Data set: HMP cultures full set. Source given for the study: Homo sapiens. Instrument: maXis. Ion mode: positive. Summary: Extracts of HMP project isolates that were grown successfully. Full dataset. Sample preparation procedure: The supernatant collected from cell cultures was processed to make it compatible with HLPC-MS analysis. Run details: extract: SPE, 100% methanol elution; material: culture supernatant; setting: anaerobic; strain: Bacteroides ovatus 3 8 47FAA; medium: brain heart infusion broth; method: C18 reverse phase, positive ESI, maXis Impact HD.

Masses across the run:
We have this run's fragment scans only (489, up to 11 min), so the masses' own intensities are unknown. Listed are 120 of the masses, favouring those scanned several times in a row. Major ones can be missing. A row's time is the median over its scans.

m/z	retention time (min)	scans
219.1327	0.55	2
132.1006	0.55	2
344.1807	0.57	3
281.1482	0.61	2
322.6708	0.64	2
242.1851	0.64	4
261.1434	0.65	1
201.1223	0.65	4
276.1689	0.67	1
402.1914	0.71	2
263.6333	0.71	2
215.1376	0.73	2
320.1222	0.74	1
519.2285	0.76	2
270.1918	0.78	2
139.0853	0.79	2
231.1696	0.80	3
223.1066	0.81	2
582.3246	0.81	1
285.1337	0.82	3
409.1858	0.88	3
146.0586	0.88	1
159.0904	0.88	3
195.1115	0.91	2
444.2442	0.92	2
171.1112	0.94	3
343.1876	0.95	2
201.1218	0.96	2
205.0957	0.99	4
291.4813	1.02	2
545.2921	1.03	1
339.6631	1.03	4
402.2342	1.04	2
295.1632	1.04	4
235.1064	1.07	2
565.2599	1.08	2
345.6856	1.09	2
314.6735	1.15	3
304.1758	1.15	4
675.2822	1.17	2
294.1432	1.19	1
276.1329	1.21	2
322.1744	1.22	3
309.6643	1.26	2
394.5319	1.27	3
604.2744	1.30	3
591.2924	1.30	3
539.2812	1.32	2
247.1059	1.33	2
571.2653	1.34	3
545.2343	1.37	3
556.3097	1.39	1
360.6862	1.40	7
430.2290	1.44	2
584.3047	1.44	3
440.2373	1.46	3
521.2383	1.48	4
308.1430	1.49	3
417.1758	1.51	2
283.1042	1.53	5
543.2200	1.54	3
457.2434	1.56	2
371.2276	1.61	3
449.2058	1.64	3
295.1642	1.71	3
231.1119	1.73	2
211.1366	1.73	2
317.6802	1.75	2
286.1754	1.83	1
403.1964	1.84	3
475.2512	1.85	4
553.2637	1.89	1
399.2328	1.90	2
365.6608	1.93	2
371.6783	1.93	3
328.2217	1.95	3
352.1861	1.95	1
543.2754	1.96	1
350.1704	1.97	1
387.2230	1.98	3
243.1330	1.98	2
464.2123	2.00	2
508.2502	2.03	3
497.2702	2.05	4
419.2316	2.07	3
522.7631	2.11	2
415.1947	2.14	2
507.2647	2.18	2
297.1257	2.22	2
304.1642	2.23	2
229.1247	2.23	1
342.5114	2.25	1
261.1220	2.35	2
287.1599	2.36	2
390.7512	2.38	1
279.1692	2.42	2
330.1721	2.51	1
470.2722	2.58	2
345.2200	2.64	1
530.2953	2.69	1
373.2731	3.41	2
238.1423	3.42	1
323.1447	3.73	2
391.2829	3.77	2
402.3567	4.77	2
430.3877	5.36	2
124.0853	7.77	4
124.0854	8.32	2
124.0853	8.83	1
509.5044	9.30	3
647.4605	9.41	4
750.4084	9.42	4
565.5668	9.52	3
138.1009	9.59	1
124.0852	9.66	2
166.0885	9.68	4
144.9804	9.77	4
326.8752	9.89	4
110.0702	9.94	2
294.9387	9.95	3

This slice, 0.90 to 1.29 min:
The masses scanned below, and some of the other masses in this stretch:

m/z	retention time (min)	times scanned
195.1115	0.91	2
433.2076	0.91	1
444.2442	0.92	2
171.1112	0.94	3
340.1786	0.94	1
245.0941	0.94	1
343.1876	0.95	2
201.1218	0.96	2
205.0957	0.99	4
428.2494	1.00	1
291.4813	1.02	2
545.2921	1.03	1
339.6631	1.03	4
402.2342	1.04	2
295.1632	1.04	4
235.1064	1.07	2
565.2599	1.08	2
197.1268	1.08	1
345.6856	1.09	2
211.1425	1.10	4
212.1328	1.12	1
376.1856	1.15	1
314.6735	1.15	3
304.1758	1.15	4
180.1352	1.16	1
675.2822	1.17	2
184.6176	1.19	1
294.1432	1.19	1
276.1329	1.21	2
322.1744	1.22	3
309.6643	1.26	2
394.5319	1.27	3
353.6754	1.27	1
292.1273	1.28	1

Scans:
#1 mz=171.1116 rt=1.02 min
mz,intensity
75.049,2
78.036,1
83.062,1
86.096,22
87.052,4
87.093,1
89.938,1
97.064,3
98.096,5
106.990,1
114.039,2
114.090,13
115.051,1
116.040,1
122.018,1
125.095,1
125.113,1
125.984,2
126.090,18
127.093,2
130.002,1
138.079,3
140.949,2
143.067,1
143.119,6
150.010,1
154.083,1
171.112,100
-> Likely formula C8H14N2O2 ([M+H]+, ion C8H15N2O2+). This scan alone may not settle the call.
Peak assignments: 86.096: C5H12N+; 97.064: C6H9O+; 98.096: C6H12N+; 114.090: C6H12NO+; 126.090: C7H12NO+; 138.079: C7H10N2O+•; 171.112: C8H15N2O2+ precursor
Structure candidates for C8H14N2O2 [M+H]+, most likely first: CCC(C)C1NC(=O)CNC1=O, p=0.19; 3-(2-methylpropyl)piperazine-2,5-dione, CC(C)CC1NC(=O)CNC1=O, p=0.14; 3,3-diethylpiperazine-2,5-dione, CCC1(CC)NC(=O)CNC1=O, p=0.06; 3-butylpiperazine-2,5-dione, CCCCC1NC(=O)CNC1=O, p=0.04; something else, p=0.57

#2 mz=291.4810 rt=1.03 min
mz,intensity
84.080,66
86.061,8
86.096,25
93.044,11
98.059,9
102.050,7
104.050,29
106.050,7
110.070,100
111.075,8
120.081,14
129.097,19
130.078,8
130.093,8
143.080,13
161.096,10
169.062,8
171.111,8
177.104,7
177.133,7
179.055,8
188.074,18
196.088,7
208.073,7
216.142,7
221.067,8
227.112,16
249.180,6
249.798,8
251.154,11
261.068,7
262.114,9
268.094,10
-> Small ions: 86.096 C5H12N+, 84.080 C5H10N+. Often a marker: 86.096 (leucine or isoleucine immonium), 84.080 (lysine or pipecolate immonium); isomers are possible. No formula scored well. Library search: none.

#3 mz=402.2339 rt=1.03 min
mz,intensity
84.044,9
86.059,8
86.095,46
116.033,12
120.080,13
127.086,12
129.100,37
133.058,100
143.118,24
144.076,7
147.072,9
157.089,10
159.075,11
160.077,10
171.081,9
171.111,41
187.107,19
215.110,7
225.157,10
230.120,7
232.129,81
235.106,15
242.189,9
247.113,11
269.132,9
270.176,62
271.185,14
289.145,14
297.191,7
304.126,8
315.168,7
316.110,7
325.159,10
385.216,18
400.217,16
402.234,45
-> Ion formula probably C17H32N5O6+.
Peak assignments: 84.044: C4H6NO+; 86.095: C5H12N+; 116.033: C4H6NO3+; 127.086: C6H11N2O+; 143.118: C7H15N2O+; 144.076: C5H10N3O2+; 171.081: C12H11O+; 187.107: C8H15N2O3+; 232.129: C9H18N3O4+; 270.176: C8H24N5O5+; 297.191: C14H25N4O3+; 304.126: C10H18N5O6+; 402.234: C17H32N5O6+ precursor

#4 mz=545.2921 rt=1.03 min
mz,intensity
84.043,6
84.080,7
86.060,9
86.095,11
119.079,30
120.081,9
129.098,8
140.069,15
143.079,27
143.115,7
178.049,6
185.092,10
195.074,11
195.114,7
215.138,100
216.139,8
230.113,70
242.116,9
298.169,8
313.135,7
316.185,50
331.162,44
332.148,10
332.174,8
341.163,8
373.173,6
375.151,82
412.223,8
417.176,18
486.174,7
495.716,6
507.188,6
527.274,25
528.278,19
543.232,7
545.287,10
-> Likely formula C23H40N6O9 ([M+H]+, ion C23H41N6O9+).
Peak assignments: 84.080: C5H10N+; 86.060: C4H8NO+; 178.049: C9H8NO3+; 185.092: C8H13N2O3+; 215.138: C10H19N2O3+; 230.113: C9H16N3O4+; 242.116: C15H16NO2+; 298.169: C9H24N5O6+; 313.135: C9H21N4O8+; 316.185: C14H26N3O5+; 332.174: C9H26N5O8+; 375.151: C14H23N4O8+; 417.176: C20H25N4O6+; 545.287: C23H41N6O9+ precursor

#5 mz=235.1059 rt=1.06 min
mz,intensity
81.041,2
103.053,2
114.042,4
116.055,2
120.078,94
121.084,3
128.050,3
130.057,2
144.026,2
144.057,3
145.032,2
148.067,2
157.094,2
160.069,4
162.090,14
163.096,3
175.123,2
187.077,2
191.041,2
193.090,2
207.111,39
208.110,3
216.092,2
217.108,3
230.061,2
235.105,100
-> Composition C12H15N2O3+; not identified further. This scan alone may not settle the call.

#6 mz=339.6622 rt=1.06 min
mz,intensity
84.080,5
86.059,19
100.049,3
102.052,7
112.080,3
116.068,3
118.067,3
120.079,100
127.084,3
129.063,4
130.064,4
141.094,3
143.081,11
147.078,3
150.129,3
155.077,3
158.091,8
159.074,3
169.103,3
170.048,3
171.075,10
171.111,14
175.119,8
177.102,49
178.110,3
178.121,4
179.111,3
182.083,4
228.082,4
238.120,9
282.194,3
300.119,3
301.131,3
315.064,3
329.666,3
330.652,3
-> Small ions: 86.059 C4H8NO+. No formula scored well. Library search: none.

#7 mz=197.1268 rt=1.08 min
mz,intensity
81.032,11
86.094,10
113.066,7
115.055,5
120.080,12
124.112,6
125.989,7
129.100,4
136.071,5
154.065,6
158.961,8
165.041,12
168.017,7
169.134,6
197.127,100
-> Composition C10H17N2O2+; not identified further. This scan alone may not settle the call.

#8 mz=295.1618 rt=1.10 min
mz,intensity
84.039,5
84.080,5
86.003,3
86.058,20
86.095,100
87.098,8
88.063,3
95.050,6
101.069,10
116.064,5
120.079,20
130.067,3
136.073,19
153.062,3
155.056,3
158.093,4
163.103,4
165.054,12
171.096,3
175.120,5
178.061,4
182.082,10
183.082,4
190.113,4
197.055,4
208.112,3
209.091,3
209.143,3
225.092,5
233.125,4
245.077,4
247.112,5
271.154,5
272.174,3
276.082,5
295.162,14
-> Small ions: 95.050 C6H7O+, 86.095 C5H12N+, 84.080 C5H10N+. Often a marker: 86.095 (leucine or isoleucine immonium); isomers are possible. No formula scored well. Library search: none.

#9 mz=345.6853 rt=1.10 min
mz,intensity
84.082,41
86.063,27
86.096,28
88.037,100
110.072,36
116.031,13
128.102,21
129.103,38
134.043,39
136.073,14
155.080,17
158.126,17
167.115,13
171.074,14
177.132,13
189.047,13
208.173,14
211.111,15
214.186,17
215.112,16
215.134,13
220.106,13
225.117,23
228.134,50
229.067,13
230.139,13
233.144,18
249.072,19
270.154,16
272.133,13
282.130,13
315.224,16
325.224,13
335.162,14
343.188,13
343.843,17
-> Small ions: 86.096 C5H12N+. Often a marker: 86.096 (leucine or isoleucine immonium); isomers are possible. No formula scored well. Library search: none.

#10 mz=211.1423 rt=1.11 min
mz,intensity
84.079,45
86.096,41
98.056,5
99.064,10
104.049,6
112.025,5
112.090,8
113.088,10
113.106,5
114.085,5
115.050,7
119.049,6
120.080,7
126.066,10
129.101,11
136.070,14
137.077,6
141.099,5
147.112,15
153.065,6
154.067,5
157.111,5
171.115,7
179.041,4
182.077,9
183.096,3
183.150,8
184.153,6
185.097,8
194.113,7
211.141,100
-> Losses from the precursor: 3 H2O to 157.111. Small ions: 147.112 C6H15N2O2+, 115.050 C4H7N2O2+, 113.106 C6H13N2+, 86.096 C5H12N+. Often a marker: 86.096 (leucine or isoleucine immonium); isomers are possible. No formula scored well. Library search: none.

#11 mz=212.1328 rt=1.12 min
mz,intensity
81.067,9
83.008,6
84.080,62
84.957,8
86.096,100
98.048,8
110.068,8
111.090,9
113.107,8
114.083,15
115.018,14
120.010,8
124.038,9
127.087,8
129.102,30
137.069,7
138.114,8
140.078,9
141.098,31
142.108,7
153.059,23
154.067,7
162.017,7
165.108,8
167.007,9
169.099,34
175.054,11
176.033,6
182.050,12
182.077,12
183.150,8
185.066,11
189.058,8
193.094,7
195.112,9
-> Losses from the precursor: C3H9N to 153.059. No formula scored well. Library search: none.

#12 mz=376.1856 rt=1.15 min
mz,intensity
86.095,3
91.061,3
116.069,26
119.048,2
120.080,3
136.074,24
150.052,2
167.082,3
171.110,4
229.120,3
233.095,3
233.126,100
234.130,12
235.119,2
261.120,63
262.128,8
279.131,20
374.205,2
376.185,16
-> [M+H]+ of C19H25N3O5; probably Pro-Tyr-Pro, O=C(NC(Cc1ccc(O)cc1)C(=O)N1CCCC1C(=O)O)C1CCCN1 or a near isomer.
Peak assignments: 116.069: C5H10NO2+; 136.074: C8H10NO+; 233.126: C13H17N2O2+; 279.131: C14H19N2O4+; 376.185: C19H26N3O5+ precursor

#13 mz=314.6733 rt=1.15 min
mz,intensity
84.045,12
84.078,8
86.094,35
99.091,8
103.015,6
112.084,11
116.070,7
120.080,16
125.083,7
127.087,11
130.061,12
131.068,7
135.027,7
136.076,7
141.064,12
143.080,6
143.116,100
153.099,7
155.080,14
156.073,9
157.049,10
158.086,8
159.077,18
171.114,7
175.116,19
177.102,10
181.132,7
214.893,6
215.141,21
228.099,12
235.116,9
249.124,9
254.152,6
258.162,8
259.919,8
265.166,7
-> Small ions: 99.091 C5H11N2+, 84.045 C4H6NO+. No formula scored well. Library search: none.

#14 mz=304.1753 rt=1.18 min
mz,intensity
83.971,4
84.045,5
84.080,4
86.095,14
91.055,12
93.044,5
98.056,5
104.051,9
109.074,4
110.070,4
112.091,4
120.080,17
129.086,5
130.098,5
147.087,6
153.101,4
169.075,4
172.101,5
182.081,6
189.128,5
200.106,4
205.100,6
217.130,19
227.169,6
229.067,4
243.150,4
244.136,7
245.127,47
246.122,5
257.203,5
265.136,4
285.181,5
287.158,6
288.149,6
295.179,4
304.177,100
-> [M+H]+ of C15H21N5O2; probably N=C(N)NCCCC1NC(=O)C(Cc2ccccc2)NC1=O or a near isomer. This scan alone may not settle the call.
Peak assignments: 84.045: C4H6NO+; 84.080: C5H10N+; 86.095: C5H12N+; 91.055: C7H7+; 93.044: C5H5N2+; 110.070: C5H8N3+; 130.098: C5H12N3O+; 147.087: C4H11N4O2+; 169.075: C11H9N2+; 200.106: C13H14NO+; 217.130: C11H15N5+•; 245.127: C14H17N2O2+; 246.122: C13H16N3O2+; 304.177: C15H22N5O2+ precursor

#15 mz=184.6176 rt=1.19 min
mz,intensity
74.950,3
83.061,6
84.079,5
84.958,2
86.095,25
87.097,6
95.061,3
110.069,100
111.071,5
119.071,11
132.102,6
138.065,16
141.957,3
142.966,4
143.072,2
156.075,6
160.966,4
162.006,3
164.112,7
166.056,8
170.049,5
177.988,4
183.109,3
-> No formula scored well. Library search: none.

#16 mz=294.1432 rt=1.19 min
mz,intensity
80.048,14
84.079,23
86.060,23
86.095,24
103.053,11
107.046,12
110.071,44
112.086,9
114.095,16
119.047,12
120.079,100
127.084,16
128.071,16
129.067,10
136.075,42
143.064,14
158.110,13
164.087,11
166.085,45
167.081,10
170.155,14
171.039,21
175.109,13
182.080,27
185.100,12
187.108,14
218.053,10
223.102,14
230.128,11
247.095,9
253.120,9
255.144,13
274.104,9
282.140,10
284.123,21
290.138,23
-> Likely formula C14H19N3O4 ([M+H]+, ion C14H20N3O4+). This scan alone may not settle the call.
Peak assignments: 84.079: C5H10N+; 86.060: C4H8NO+; 103.053: C8H7+; 107.046: C2H7N2O3+; 110.071: C5H8N3+; 112.086: C5H10N3+; 119.047: C6H5N3+•; 128.071: C6H10NO2+; 136.075: C8H10NO+; 166.085: C9H12NO2+; 167.081: C8H11N2O2+; 171.039: C6H7N2O4+; 175.109: C10H13N3+•; 182.080: C9H12NO3+; 187.108: C8H15N2O3+; 230.128: C13H16N3O+
Structure candidates for C14H19N3O4 [M+H]+, most likely first: Gln-Phe, NC(=O)CCC(N)C(=O)NC(Cc1ccccc1)C(=O)O, p=0.08; Ala-Gly-Phe, CC(N)C(=O)NCC(=O)NC(Cc1ccccc1)C(=O)O, p=0.05; something else, p=0.87

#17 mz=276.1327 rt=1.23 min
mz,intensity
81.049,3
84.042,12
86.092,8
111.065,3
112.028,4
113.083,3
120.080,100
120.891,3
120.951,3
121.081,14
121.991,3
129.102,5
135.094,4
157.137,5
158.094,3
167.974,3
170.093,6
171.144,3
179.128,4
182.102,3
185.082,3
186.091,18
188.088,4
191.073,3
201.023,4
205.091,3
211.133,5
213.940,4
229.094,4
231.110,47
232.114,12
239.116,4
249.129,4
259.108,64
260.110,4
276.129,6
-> Likely formula C14H17N3O3 ([M+H]+, ion C14H18N3O3+). This scan alone may not settle the call.
Peak assignments: 129.102: C6H13N2O+; 186.091: C12H12NO+; 259.108: C14H15N2O3+

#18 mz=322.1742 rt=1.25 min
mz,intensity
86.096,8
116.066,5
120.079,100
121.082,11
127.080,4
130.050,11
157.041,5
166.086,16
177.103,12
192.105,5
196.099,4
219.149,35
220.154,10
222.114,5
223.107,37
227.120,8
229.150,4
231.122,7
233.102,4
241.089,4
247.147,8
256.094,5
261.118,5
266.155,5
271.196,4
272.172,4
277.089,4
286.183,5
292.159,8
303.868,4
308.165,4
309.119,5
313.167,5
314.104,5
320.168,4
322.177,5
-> Likely formula C16H23N3O4 ([M+H]+, ion C16H24N3O4+).
Peak assignments: 86.096: C5H12N+; 130.050: C5H8NO3+; 166.086: C9H12NO2+; 177.103: C10H13N2O+; 219.149: C13H19N2O+; 223.107: C11H15N2O3+; 322.177: C16H24N3O4+ precursor
Structure candidates for C16H23N3O4 [M+H]+, most likely first: Phe-Val-Gly, CC(C)C(NC(=O)C(N)Cc1ccccc1)C(=O)NCC(=O)O, p=0.14; Val-Gly-Phe, CC(C)C(N)C(=O)NCC(=O)NC(Cc1ccccc1)C(=O)O, p=0.07; Phe-Gly-Val, CC(C)C(NC(=O)CNC(=O)C(N)Cc1ccccc1)C(=O)O, p=0.06; Val-Phe-Gly, CC(C)C(N)C(=O)NC(Cc1ccccc1)C(=O)NCC(=O)O, p=0.05; something else, p=0.68

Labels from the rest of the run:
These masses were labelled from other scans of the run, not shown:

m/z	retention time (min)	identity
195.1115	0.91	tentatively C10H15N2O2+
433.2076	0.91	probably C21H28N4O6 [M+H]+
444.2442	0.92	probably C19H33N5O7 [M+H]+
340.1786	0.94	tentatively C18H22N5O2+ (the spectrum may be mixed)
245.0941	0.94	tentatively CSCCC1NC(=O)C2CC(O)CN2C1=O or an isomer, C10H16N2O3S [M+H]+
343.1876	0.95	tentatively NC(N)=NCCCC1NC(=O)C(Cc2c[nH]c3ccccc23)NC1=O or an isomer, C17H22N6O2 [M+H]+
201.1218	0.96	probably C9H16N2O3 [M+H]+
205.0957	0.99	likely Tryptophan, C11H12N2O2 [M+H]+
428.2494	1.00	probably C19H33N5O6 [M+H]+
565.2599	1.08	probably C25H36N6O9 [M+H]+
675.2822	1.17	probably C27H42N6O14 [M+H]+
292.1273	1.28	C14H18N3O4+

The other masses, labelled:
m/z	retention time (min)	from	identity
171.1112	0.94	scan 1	probably C8H14N2O2 [M+H]+
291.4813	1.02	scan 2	unknown
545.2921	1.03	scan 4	probably C23H40N6O9 [M+H]+
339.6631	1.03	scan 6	unknown
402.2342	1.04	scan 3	tentatively C17H32N5O6+
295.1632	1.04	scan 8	unknown
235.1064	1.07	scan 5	probably C12H15N2O3+
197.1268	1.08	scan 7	probably C10H17N2O2+
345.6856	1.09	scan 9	unknown
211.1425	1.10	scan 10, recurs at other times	unknown (perhaps background, or a peak's tail)
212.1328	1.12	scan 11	unknown
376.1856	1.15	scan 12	likely Pro-Tyr-Pro or an isomer, C19H25N3O5 [M+H]+
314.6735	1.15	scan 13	unknown
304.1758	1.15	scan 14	likely N=C(N)NCCCC1NC(=O)C(Cc2ccccc2)NC1=O or an isomer, C15H21N5O2 [M+H]+
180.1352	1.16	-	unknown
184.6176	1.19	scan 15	unknown
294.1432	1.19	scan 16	probably C14H19N3O4 [M+H]+
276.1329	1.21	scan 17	probably C14H17N3O3 [M+H]+
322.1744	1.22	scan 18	probably C16H23N3O4 [M+H]+
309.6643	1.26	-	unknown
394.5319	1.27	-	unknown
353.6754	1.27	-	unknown